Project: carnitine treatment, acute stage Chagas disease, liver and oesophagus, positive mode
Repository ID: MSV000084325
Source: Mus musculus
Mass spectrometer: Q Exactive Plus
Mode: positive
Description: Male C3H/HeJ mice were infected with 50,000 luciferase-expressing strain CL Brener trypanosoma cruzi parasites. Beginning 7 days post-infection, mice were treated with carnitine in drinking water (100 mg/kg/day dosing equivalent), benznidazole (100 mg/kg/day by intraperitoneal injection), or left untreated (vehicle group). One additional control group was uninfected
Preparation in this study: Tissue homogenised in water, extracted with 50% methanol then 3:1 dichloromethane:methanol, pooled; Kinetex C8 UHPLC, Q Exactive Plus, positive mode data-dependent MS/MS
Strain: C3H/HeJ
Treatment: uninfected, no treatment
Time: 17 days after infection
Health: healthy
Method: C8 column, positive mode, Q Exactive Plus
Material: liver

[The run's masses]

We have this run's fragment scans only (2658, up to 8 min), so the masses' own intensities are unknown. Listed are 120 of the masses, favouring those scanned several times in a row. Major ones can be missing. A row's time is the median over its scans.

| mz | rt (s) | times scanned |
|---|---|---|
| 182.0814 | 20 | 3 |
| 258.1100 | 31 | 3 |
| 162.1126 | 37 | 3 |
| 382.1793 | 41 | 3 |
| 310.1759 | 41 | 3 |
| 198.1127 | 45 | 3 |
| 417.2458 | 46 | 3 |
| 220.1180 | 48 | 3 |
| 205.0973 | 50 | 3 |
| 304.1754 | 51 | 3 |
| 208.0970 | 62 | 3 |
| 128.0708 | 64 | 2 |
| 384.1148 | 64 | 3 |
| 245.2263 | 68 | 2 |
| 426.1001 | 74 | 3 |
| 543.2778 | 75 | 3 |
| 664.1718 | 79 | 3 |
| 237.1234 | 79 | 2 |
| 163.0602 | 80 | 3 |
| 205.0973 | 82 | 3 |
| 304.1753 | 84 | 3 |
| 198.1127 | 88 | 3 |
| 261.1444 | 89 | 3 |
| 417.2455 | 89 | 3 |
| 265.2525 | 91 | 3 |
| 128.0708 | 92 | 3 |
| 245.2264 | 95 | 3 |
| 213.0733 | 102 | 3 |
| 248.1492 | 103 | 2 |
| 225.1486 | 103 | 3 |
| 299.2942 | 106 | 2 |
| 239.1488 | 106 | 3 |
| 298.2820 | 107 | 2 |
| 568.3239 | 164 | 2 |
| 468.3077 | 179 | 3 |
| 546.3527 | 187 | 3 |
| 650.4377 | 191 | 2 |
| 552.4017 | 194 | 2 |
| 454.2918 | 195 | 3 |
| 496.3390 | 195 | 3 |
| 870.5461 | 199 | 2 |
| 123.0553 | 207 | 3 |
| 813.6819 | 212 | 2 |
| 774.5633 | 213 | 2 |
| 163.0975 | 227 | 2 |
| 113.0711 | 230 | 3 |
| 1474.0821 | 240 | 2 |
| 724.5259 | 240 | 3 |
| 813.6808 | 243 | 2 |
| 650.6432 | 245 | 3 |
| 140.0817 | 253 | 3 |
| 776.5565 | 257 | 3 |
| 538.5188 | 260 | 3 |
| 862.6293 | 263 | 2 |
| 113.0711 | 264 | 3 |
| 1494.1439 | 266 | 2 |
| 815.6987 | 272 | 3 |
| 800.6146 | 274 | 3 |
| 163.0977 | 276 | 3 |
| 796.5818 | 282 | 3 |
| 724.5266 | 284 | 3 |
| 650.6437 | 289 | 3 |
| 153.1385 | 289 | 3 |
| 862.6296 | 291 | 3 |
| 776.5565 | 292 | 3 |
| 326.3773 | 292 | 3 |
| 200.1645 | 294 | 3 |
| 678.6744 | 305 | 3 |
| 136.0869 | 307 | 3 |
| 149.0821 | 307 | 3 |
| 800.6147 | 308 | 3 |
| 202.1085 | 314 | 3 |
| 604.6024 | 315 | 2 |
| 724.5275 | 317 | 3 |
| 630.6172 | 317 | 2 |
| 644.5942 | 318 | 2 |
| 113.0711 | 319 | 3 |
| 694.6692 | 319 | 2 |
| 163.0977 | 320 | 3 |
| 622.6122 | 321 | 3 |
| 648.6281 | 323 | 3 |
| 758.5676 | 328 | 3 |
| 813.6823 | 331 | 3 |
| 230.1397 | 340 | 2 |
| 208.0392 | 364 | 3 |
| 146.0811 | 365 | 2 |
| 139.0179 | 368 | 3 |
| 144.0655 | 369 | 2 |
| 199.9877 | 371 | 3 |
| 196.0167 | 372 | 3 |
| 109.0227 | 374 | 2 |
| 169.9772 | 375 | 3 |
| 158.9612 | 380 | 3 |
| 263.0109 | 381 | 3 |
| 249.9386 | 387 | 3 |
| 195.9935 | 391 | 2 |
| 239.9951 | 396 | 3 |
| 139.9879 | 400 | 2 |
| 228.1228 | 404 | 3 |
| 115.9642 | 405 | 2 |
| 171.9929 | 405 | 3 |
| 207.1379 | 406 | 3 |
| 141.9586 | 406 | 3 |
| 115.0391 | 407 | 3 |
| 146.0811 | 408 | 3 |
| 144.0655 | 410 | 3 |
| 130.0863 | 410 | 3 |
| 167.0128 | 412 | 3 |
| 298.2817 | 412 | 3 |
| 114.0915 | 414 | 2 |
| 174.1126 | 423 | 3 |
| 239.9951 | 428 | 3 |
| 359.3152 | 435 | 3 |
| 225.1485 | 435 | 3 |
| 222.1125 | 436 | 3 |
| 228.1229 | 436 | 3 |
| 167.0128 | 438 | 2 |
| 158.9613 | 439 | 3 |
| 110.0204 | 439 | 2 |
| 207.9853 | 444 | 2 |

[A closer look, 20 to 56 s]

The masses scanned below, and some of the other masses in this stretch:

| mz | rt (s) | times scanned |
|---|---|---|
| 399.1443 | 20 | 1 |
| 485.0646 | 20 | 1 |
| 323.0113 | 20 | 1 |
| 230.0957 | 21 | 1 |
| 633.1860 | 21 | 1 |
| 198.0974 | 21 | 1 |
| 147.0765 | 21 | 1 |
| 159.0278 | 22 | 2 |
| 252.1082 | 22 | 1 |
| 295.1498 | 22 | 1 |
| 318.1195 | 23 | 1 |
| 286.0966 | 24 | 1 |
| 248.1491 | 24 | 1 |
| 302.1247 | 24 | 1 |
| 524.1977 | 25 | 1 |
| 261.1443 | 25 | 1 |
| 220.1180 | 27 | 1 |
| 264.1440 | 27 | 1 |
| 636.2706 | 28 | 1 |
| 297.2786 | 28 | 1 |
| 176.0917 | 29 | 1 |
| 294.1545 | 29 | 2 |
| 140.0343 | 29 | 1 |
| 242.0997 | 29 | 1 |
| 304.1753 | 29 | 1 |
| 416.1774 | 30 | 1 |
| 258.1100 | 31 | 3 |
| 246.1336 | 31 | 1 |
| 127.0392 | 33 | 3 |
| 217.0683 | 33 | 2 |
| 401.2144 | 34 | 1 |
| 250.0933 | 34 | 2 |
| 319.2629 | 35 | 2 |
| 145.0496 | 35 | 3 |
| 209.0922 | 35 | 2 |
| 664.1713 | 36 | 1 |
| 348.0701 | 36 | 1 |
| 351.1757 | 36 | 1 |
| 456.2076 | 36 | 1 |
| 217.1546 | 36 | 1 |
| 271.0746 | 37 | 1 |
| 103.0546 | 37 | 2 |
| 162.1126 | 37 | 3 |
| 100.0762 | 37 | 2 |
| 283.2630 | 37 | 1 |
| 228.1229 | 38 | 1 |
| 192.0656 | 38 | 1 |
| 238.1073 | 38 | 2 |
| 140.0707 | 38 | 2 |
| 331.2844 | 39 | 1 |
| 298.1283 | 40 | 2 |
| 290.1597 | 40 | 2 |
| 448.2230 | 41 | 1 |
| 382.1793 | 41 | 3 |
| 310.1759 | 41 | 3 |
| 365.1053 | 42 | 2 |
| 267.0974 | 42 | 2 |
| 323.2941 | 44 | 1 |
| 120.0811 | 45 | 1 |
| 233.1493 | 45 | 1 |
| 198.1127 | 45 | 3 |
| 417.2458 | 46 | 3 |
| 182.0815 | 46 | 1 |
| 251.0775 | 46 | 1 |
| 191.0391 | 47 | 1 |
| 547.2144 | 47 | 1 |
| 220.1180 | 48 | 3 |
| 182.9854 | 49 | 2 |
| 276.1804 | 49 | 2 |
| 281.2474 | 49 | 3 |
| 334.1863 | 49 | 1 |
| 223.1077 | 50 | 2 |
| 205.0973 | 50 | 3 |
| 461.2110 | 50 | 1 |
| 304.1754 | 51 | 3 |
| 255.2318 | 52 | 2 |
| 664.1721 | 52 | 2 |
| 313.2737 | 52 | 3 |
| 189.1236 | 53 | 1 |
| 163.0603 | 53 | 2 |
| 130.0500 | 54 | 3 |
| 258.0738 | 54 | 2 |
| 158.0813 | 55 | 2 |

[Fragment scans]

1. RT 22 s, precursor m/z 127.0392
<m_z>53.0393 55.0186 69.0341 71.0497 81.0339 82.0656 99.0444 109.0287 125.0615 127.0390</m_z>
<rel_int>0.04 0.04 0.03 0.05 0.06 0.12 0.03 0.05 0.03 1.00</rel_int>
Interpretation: Losses from the precursor: H2O to 109.0287, CO to 99.0444, CH2O2 to 81.0339, C2H2O3 to 53.0393. Fragments with one fitting formula: 109.0287 C6H5O2+, 99.0444 C5H7O2+, 81.0339 C5H5O+, 71.0497 C4H7O+, 69.0341 C4H5O+, 55.0186 C3H3O+, 53.0393 C4H5+. No confident formula. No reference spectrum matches.

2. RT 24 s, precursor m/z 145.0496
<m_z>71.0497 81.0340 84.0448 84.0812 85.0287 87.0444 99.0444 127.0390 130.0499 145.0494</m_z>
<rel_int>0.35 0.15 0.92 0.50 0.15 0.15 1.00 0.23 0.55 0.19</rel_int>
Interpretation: Losses from the precursor: H2O to 127.0390, CH2O2 to 99.0444, C2H4O2 to 85.0287, C2H2O3 to 71.0497. Fragments with one fitting formula: 99.0444 C5H7O2+, 87.0444 C4H7O2+, 85.0287 C4H5O2+, 84.0448 C4H6NO+, 81.0340 C5H5O+, 71.0497 C4H7O+. Often a marker: 84.0448 (glutamate or glutamine fragment); isomers are possible. No confident formula. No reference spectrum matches.

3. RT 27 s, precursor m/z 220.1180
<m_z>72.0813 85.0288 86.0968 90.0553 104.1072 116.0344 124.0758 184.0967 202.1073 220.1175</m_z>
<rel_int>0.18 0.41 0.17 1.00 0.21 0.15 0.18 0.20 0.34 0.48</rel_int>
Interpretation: Level 3: C9H17NO5 | [M+H]+ | pantothenic acid or isomer | CC(C)(CO)C(O)C(=O)NCCC(=O)O. Class: Organic oxygen compounds / Organooxygen compounds.
Peaks: 86.0968 = C5H12N+; 90.0553 = C3H8NO2+; 116.0344 = C4H6NO3+; 124.0758 = C7H10NO+; 184.0967 = C9H14NO3+ (2 H2O lost); 202.1073 = C9H16NO4+ (H2O lost); 220.1175 = C9H18NO5+ (precursor)

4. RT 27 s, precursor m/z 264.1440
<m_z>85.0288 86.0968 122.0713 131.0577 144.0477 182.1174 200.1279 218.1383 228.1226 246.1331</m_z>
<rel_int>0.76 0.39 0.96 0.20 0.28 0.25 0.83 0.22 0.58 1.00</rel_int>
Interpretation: Level 3: CAR 4:0;O2 | C11H21NO6 | [M+H]+.
Peaks: 85.0288 = C4H5O2+; 86.0968 = C5H12N+; 182.1174 = C10H16NO2+; 200.1279 = C10H18NO3+ (CH2O2 + H2O lost); 218.1383 = C10H20NO4+ (CH2O2 lost); 228.1226 = C11H18NO4+ (2 H2O lost); 246.1331 = C11H20NO5+ (H2O lost)

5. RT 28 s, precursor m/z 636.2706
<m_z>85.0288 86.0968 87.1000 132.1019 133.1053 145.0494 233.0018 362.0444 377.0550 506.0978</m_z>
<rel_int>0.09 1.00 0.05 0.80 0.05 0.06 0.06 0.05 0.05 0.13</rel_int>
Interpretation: Candidate ion formulas, none certain: C24H46NO18+ 0.56. If C24H46NO18+: assigned ions: 377.0550 C10H17O15+, 145.0494 C6H9O4+, 132.1019 C6H14NO2+, 86.0968 C5H12N+, 85.0288 C4H5O2+. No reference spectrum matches.

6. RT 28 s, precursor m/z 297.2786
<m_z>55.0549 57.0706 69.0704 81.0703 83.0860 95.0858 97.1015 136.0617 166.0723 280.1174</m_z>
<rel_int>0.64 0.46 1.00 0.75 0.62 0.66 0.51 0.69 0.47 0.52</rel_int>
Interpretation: Fragments with one fitting formula: 97.1015 C7H13+, 95.0858 C7H11+, 83.0860 C6H11+, 81.0703 C6H9+, 69.0704 C5H9+, 57.0706 C4H9+, 55.0549 C4H7+. No confident formula. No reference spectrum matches.

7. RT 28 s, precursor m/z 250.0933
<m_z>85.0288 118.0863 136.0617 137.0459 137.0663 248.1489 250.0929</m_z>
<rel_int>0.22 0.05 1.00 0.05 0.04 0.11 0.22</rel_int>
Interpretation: C10H12N5O3+; most likely C10H11N5O3 as [M+H]+. No structure assigned. A better scan would help confirm this.
Peaks: 85.0288 = C4H5O2+; 136.0617 = C5H6N5+; 137.0459 = C5H5N4O+; 250.0929 = C10H12N5O3+ (precursor)

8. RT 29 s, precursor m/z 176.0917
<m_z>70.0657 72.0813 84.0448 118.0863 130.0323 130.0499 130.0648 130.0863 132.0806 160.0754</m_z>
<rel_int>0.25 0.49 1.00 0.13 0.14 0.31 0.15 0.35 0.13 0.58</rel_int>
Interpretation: C7H14NO4+; most likely C7H13NO4 as [M+H]+. No structure assigned. Class: Carboxylic acids and derivatives.
Ranked candidates for C7H13NO4 [M+H]+: Poly(gamma-ethyl L-glutamate), CCOC(=O)CCC(N)C(=O)O 13%; none of these 87%
Peaks: 70.0657 = C4H8N+; 72.0813 = C4H10N+; 84.0448 = C4H6NO+ (C3H8O3 lost); 118.0863 = C5H12NO2+ (C2H2O2 lost); 130.0499 = C5H8NO3+ (C2H6O lost); 130.0863 = C6H12NO2+ (CH2O2 lost)

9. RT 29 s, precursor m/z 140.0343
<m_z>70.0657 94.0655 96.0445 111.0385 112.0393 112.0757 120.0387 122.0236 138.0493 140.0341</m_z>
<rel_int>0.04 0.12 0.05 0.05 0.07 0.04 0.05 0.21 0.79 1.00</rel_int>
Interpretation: Ion formula probably C6H6NO3+. The call may need more than this one scan.

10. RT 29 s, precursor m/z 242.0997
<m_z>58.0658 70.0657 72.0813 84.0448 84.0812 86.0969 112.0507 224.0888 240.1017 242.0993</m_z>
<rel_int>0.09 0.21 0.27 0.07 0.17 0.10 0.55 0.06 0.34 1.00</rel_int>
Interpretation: Comes out with scan 3, and the two masses fit one molecule, C9H17NO5, as [M+H]+ there and [M+Na]+ here. So this ion is probably C9H17NNaO5+.
Ranked candidates for C9H17NO5 [M+Na]+: pantothenic acid, CC(C)(CO)C(O)C(=O)NCCC(=O)O 17%; none of these 83%
Peaks: 58.0658 = C3H8N+; 70.0657 = C4H8N+; 72.0813 = C4H10N+; 84.0448 = C4H6NO+; 84.0812 = C5H10N+; 86.0969 = C5H12N+; 224.0888 = C9H15NNaO4+ (H2O lost); 242.0993 = C9H17NNaO5+ (precursor)

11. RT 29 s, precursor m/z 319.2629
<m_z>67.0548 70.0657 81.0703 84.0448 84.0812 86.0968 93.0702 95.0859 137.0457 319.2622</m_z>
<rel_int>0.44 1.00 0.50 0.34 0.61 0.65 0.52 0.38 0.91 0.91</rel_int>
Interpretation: Fragments with one fitting formula: 95.0859 C7H11+, 93.0702 C7H9+, 86.0968 C5H12N+, 84.0812 C5H10N+, 84.0448 C4H6NO+, 81.0703 C6H9+, 70.0657 C4H8N+, 67.0548 C5H7+. Often a marker: 86.0968 (leucine or isoleucine immonium), 84.0812 (lysine or pipecolate immonium), 84.0448 (glutamate or glutamine fragment); isomers are possible. No confident formula. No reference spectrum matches.

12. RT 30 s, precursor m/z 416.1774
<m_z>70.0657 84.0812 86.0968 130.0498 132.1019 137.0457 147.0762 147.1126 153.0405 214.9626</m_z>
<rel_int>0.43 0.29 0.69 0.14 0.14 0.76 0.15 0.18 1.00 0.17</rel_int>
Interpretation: Fragments with one fitting formula: 147.1126 C6H15N2O2+, 147.0762 C5H11N2O3+, 130.0498 C5H8NO3+, 86.0968 C5H12N+, 84.0812 C5H10N+, 70.0657 C4H8N+. Often a marker: 86.0968 (leucine or isoleucine immonium), 84.0812 (lysine or pipecolate immonium), 70.0657 (proline immonium); isomers are possible. Candidate ion formulas, none certain: C16H26N5O8+ 0.15. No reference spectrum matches.

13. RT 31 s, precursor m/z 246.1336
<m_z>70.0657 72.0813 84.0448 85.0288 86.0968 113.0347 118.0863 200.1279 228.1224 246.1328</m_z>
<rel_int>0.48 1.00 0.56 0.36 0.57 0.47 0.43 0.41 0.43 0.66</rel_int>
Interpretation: Ion formula C11H20NO5+; adduct and structure open. Class: Carboxylic acids and derivatives.
Peaks: 70.0657 = C4H8N+; 72.0813 = C4H10N+; 84.0448 = C4H6NO+; 85.0288 = C4H5O2+; 86.0968 = C5H12N+; 118.0863 = C5H12NO2+; 200.1279 = C10H18NO3+ (CH2O2 lost); 228.1224 = C11H18NO4+ (H2O lost); 246.1328 = C11H20NO5+ (precursor)

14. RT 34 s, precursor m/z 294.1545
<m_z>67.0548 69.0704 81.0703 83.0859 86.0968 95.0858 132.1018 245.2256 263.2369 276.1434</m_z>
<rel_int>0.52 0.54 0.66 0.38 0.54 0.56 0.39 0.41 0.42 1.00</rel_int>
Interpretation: C12H24NO7+; most likely C12H23NO7 as [M+H]+. No structure assigned.
Peaks: 67.0548 = C5H7+; 69.0704 = C5H9+; 81.0703 = C6H9+; 83.0859 = C6H11+; 86.0968 = C5H12N+; 95.0858 = C7H11+; 132.1018 = C6H14NO2+; 276.1434 = C12H22NO6+ (H2O lost)

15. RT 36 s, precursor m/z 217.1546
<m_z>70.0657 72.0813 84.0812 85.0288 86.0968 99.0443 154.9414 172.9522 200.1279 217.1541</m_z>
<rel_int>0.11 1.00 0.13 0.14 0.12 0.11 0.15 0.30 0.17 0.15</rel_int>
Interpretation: Ion formula C10H21N2O3+; adduct and structure open.
Peaks: 70.0657 = C4H8N+; 72.0813 = C4H10N+; 84.0812 = C5H10N+; 85.0288 = C4H5O2+; 86.0968 = C5H12N+; 99.0443 = C5H7O2+; 200.1279 = C10H18NO3+ (NH3 lost); 217.1541 = C10H21N2O3+ (precursor)

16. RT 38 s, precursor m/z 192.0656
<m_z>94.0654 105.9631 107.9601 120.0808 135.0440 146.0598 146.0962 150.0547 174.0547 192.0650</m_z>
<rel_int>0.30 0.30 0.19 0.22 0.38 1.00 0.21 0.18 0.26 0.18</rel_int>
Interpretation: Ion formula C10H10NO3+; adduct and structure open.
Peaks: 94.0654 = C6H8N+ (C4H2O3 lost); 120.0808 = C8H10N+ (C2O3 lost); 135.0440 = C8H7O2+ (C2H3NO lost); 146.0598 = C9H8NO+ (CH2O2 lost); 150.0547 = C8H8NO2+ (C2H2O lost); 174.0547 = C10H8NO2+ (H2O lost); 192.0650 = C10H10NO3+ (precursor)

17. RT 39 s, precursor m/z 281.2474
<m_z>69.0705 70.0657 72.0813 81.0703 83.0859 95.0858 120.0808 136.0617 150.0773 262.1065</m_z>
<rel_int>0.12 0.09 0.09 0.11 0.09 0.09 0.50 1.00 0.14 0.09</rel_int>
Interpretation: Fragments with one fitting formula: 95.0858 C7H11+, 83.0859 C6H11+, 81.0703 C6H9+, 72.0813 C4H10N+, 70.0657 C4H8N+, 69.0705 C5H9+. No confident formula. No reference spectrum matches.

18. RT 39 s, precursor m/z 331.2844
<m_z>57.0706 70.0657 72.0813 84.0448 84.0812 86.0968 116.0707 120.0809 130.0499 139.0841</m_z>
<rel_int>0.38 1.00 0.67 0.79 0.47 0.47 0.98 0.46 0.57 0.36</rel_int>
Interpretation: Fragments with one fitting formula: 130.0499 C5H8NO3+, 120.0809 C8H10N+, 116.0707 C5H10NO2+, 86.0968 C5H12N+, 84.0812 C5H10N+, 84.0448 C4H6NO+, 72.0813 C4H10N+, 70.0657 C4H8N+, 57.0706 C4H9+. Often a marker: 120.0809 (phenylalanine immonium), 86.0968 (leucine or isoleucine immonium), 84.0812 (lysine or pipecolate immonium); isomers are possible. No confident formula. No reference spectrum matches.

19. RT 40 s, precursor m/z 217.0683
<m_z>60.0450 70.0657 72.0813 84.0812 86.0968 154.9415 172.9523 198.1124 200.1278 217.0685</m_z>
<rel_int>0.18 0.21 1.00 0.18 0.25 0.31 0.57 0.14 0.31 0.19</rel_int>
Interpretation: Fragments with one fitting formula: 70.0657 C4H8N+, 60.0450 C2H6NO+. Often a marker: 70.0657 (proline immonium); isomers are possible. No confident formula. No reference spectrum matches.

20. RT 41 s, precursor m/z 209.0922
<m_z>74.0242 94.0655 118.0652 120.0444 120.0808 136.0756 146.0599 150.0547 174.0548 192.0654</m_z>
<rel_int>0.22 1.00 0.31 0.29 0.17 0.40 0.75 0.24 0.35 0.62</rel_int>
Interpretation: [M+H]+ of C10H12N2O3. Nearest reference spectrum Kynurenine, O=C(CC(N)C(=O)O)c1ccccc1N; the fit is partial, so an isomer is as likely. Class: Organic oxygen compounds > Organooxygen compounds.
Peaks: 74.0242 = C2H4NO2+; 94.0655 = C6H8N+; 118.0652 = C8H8N+ (C2H5NO3 lost); 120.0444 = C7H6NO+ (C3H7NO2 lost); 136.0756 = C8H10NO+ (C2H3NO2 lost); 146.0599 = C9H8NO+ (CH5NO2 lost); 150.0547 = C8H8NO2+ (C2H5NO lost); 174.0548 = C10H8NO2+ (H2O + NH3 lost); 192.0654 = C10H10NO3+ (NH3 lost)

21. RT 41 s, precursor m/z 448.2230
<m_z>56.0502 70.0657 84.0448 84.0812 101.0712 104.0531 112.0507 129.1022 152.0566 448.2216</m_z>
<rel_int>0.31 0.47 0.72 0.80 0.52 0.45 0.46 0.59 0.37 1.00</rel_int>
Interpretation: C18H34N5O6S+; most likely C18H33N5O6S as [M+H]+. No structure assigned. Class: Polypeptides.
Ranked candidates for C18H33N5O6S [M+H]+: CSCCC(NC(C)=O)C(=O)NC(CCC(N)=O)C(=O)NC(CCCCN)C(=O)O (in silico) 19%; none of these 81%
Peaks: 56.0502 = C3H6N+; 70.0657 = C4H8N+; 84.0448 = C4H6NO+; 84.0812 = C5H10N+; 101.0712 = C4H9N2O+; 104.0531 = C4H10NS+; 112.0507 = C4H6N3O+; 129.1022 = C6H13N2O+; 448.2216 = C18H34N5O6S+ (precursor)

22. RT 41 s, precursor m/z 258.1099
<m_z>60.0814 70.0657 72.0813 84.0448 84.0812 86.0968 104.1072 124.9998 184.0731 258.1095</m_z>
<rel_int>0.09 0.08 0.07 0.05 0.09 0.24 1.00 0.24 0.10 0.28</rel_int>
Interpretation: Formula C10H21NO4 ([M+K]+), rings plus double bonds: 1. No structure assigned.
Peaks: 60.0814 = C3H10N+; 70.0657 = C4H8N+; 72.0813 = C4H10N+; 84.0448 = C4H6NO+; 84.0812 = C5H10N+; 86.0968 = C5H12N+; 104.1072 = C5H14NO+; 124.9998 = C4H6KO2+; 258.1095 = C10H21KNO4+ (precursor)

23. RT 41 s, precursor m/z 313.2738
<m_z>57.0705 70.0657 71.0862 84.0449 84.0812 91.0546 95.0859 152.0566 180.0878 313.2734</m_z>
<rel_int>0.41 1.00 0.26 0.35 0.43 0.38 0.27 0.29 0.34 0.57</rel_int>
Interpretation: Fragments with one fitting formula: 95.0859 C7H11+, 91.0546 C7H7+, 84.0812 C5H10N+, 84.0449 C4H6NO+, 71.0862 C5H11+, 70.0657 C4H8N+, 57.0705 C4H9+. Often a marker: 91.0546 (benzyl or tropylium), 84.0812 (lysine or pipecolate immonium), 84.0449 (glutamate or glutamine fragment); isomers are possible. No confident formula. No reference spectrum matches.

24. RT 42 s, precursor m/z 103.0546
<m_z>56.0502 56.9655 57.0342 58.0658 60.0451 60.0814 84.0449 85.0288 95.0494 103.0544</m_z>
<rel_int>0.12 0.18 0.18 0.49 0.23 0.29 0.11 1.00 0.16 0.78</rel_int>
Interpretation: Ion formula probably C8H7+. The call may need more than this one scan. Much of the strong signal is not assigned to this ion.

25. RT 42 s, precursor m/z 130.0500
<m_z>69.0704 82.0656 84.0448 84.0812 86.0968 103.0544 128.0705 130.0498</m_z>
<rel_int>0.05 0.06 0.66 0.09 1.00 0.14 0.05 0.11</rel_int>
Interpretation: Ion formula C5H8NO3+; adduct and structure open. May be an in-source fragment. Much of the strong signal is not assigned to this ion.

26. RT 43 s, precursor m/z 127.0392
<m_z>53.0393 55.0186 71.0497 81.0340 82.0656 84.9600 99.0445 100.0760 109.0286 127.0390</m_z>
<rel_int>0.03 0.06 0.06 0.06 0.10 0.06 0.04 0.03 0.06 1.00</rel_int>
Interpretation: Losses from the precursor: H2O to 109.0286, CO to 99.0445, CH2O2 to 81.0340, C2H2O3 to 53.0393. Fragments with one fitting formula: 109.0286 C6H5O2+, 99.0445 C5H7O2+, 81.0340 C5H5O+, 71.0497 C4H7O+, 55.0186 C3H3O+, 53.0393 C4H5+. No confident formula. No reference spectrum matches.

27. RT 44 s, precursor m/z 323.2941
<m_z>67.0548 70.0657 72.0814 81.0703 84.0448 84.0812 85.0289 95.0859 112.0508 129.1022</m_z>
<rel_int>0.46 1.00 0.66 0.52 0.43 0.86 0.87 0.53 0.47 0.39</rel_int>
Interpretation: Fragments with one fitting formula: 95.0859 C7H11+, 85.0289 C4H5O2+, 84.0812 C5H10N+, 84.0448 C4H6NO+, 81.0703 C6H9+, 72.0814 C4H10N+, 70.0657 C4H8N+, 67.0548 C5H7+. Often a marker: 84.0812 (lysine or pipecolate immonium), 84.0448 (glutamate or glutamine fragment), 70.0657 (proline immonium); isomers are possible. No confident formula. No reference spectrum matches.

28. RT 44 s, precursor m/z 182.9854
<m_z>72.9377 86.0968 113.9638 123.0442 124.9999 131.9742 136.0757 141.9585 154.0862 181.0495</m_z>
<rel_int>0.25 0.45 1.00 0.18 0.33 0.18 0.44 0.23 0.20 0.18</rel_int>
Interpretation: Probably not a sample metabolite as such: iron adduct ion, FeC5H7N2O2+.

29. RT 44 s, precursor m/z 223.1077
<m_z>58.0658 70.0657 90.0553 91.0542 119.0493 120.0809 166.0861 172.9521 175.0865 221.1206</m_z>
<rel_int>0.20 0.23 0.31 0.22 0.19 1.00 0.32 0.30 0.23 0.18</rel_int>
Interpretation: Tentatively Glycyl-phenylalanine, NCC(=O)NC(Cc1ccccc1)C(=O)O or a related isomer (C11H14N2O3, [M+H]+). Class: Carboxylic acids and derivatives.
Ranked candidates for C11H14N2O3 [M+H]+: Glycyl-phenylalanine, NCC(=O)NC(Cc1ccccc1)C(=O)O 43%; none of these 57%
Peaks: 58.0658 = C3H8N+; 70.0657 = C4H8N+; 90.0553 = C3H8NO2+; 91.0542 = C7H7+; 119.0493 = C8H7O+; 120.0809 = C8H10N+; 166.0861 = C9H12NO2+ (C2H3NO lost); 175.0865 = C10H11N2O+ (CH4O2 lost)

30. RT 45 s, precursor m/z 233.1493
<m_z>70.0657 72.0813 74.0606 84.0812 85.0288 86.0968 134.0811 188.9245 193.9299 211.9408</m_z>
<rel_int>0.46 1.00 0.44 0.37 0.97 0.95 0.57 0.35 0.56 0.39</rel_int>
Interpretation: Ion formula C10H21N2O4+; adduct and structure open.
Peaks: 70.0657 = C4H8N+; 72.0813 = C4H10N+; 74.0606 = C3H8NO+; 84.0812 = C5H10N+; 85.0288 = C4H5O2+; 86.0968 = C5H12N+; 134.0811 = C5H12NO3+ (C5H9NO lost)

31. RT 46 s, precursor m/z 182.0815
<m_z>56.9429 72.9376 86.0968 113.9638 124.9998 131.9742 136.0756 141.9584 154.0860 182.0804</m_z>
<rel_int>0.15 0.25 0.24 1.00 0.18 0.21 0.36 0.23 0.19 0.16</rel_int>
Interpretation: Ion formula probably C9H12NO3+.

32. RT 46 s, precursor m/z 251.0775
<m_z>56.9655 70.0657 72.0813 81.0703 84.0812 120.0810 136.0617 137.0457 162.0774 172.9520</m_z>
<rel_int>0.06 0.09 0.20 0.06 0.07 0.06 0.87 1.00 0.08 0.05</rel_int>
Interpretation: Ion formula C10H11N4O4+; adduct and structure open. Another ion of the same compound would help confirm this.

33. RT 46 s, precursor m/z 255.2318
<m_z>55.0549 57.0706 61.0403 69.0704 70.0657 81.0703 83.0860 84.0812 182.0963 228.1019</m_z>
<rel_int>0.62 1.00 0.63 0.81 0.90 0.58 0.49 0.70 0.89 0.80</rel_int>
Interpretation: Fragments with one fitting formula: 83.0860 C6H11+, 81.0703 C6H9+, 69.0704 C5H9+, 57.0706 C4H9+, 55.0549 C4H7+. No confident formula. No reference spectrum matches.

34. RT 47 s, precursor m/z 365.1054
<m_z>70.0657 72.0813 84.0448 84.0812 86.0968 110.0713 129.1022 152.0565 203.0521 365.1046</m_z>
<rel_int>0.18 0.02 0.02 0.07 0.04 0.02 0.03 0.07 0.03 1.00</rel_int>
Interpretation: Losses from the precursor: C6H10O5 to 203.0521. Fragments with one fitting formula: 110.0713 C5H8N3+, 86.0968 C5H12N+, 84.0812 C5H10N+, 84.0448 C4H6NO+, 72.0813 C4H10N+, 70.0657 C4H8N+. Often a marker: 86.0968 (leucine or isoleucine immonium), 84.0812 (lysine or pipecolate immonium), 70.0657 (proline immonium); isomers are possible. No confident formula. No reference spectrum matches.

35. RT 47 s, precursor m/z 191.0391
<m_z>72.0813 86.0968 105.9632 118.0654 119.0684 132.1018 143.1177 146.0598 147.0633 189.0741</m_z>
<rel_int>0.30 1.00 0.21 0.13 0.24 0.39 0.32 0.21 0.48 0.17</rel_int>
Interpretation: Fragments with one fitting formula: 118.0654 C8H8N+. No confident formula. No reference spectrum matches.

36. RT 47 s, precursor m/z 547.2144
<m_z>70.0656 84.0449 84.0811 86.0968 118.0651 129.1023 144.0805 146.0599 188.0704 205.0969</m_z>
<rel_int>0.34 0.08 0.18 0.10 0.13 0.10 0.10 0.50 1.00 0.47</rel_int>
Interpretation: Fragments with one fitting formula: 144.0805 C10H10N+, 118.0651 C8H8N+, 86.0968 C5H12N+, 84.0811 C5H10N+, 84.0449 C4H6NO+, 70.0656 C4H8N+. Often a marker: 84.0811 (lysine or pipecolate immonium), 70.0656 (proline immonium); isomers are possible. No confident formula. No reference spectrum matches.

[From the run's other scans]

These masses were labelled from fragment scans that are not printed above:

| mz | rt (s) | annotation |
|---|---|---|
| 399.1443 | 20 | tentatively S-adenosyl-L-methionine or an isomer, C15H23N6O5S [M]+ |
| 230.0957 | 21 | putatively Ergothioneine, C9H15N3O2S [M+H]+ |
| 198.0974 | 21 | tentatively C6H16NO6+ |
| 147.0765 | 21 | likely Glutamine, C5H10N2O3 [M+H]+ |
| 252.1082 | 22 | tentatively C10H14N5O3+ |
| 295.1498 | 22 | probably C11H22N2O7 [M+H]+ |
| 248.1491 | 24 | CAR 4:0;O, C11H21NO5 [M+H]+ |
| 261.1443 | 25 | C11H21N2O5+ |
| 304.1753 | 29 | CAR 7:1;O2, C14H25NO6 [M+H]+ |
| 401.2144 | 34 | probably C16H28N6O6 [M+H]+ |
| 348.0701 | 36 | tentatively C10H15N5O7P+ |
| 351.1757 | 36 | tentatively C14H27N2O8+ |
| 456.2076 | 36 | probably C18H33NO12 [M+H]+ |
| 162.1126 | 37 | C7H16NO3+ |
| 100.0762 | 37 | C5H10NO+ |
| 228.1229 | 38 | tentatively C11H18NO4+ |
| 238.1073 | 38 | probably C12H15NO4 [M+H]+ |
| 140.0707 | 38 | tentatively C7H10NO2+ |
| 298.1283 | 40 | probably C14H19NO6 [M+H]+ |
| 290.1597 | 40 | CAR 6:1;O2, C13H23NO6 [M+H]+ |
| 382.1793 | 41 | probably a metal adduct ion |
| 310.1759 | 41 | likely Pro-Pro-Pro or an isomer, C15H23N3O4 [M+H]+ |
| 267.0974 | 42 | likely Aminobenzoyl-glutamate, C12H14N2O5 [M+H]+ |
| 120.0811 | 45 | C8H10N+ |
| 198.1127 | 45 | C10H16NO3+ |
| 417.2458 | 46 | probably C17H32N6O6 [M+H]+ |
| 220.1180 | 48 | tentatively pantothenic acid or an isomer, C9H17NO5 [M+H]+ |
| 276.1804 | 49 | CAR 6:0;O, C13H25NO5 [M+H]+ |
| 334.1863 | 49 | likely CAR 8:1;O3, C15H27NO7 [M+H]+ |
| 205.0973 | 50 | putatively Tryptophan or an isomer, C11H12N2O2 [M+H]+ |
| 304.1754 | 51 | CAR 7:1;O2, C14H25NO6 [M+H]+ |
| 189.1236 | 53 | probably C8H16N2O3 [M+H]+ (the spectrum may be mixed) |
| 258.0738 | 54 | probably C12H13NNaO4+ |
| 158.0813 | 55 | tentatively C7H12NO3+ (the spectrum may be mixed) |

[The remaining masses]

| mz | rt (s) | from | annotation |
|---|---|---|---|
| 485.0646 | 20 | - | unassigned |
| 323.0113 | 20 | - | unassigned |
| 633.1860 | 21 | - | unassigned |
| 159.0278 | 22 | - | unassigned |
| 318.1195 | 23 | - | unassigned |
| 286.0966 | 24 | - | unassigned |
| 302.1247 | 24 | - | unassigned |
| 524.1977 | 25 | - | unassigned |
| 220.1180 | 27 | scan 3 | tentatively pantothenic acid or an isomer, C9H17NO5 [M+H]+ |
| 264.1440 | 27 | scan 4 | CAR 4:0;O2, C11H21NO6 [M+H]+ |
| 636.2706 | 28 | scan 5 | unassigned |
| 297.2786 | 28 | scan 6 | unassigned |
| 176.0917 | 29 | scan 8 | probably C7H13NO4 [M+H]+ |
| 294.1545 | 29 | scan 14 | probably C12H23NO7 [M+H]+ |
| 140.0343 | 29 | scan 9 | tentatively C6H6NO3+ |
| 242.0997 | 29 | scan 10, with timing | probably [M+Na]+ of the molecule that gives 220.1180 (tentatively pantothenic acid or an isomer) |
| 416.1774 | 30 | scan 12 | unassigned |
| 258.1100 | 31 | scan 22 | probably C10H21NO4 [M+K]+ |
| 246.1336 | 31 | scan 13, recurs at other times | C11H20NO5+ (perhaps background, or a peak's tail) |
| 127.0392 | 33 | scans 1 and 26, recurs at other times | unassigned (perhaps background, or a peak's tail) |
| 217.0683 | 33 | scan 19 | unassigned |
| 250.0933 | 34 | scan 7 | probably C10H11N5O3 [M+H]+ |
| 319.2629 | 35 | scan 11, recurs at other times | unassigned (perhaps background, or a peak's tail) |
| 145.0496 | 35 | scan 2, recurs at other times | unassigned (perhaps background, or a peak's tail) |
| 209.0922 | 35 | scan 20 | tentatively Kynurenine or an isomer, C10H12N2O3 [M+H]+ |
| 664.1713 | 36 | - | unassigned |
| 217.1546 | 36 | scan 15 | C10H21N2O3+ |
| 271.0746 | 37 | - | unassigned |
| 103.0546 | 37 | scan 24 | tentatively C8H7+ (the spectrum may be mixed) |
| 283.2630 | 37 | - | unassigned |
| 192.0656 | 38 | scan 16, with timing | probably [M+H-NH3]+ of the molecule that gives 209.0922 (tentatively Kynurenine or an isomer) |
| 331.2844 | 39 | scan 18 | unassigned |
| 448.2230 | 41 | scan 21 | probably C18H33N5O6S [M+H]+ |
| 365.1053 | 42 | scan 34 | unassigned |
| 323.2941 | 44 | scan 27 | unassigned |
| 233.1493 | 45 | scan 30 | C10H21N2O4+ |
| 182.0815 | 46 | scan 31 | tentatively C9H12NO3+ |
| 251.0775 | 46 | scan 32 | probably C10H11N4O4+ |
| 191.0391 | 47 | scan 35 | unassigned |
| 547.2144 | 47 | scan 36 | unassigned |
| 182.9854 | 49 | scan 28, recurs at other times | probably an iron adduct ion (perhaps background, or a peak's tail) |
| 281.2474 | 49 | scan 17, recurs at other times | unassigned (perhaps background, or a peak's tail) |
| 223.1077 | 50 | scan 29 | tentatively Glycyl-phenylalanine or an isomer, C11H14N2O3 [M+H]+ |
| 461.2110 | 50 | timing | probably [2M+Na]+ of the molecule that gives 220.1180 (tentatively pantothenic acid or an isomer) |
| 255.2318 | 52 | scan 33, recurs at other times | unassigned (perhaps background, or a peak's tail) |
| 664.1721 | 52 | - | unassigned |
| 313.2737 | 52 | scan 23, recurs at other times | unassigned (perhaps background, or a peak's tail) |
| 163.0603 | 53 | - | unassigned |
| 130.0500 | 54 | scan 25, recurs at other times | probably C5H8NO3+ (the spectrum may be mixed) (perhaps background, or a peak's tail) |

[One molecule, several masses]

- At 27 s, 2 masses probably come from one molecule, tentatively pantothenic acid or an isomer (C9H17NO5): 220.1180 [M+H]+ and 242.0997 [M+Na]+.
- At 35 s, 2 masses probably come from one molecule, tentatively Kynurenine or an isomer (C10H12N2O3): 209.0922 [M+H]+ and 192.0656 [M+H-NH3]+.
- At 48 s, 2 masses probably come from one molecule, tentatively pantothenic acid or an isomer (C9H17NO5): 220.1180 [M+H]+ and 461.2110 [2M+Na]+.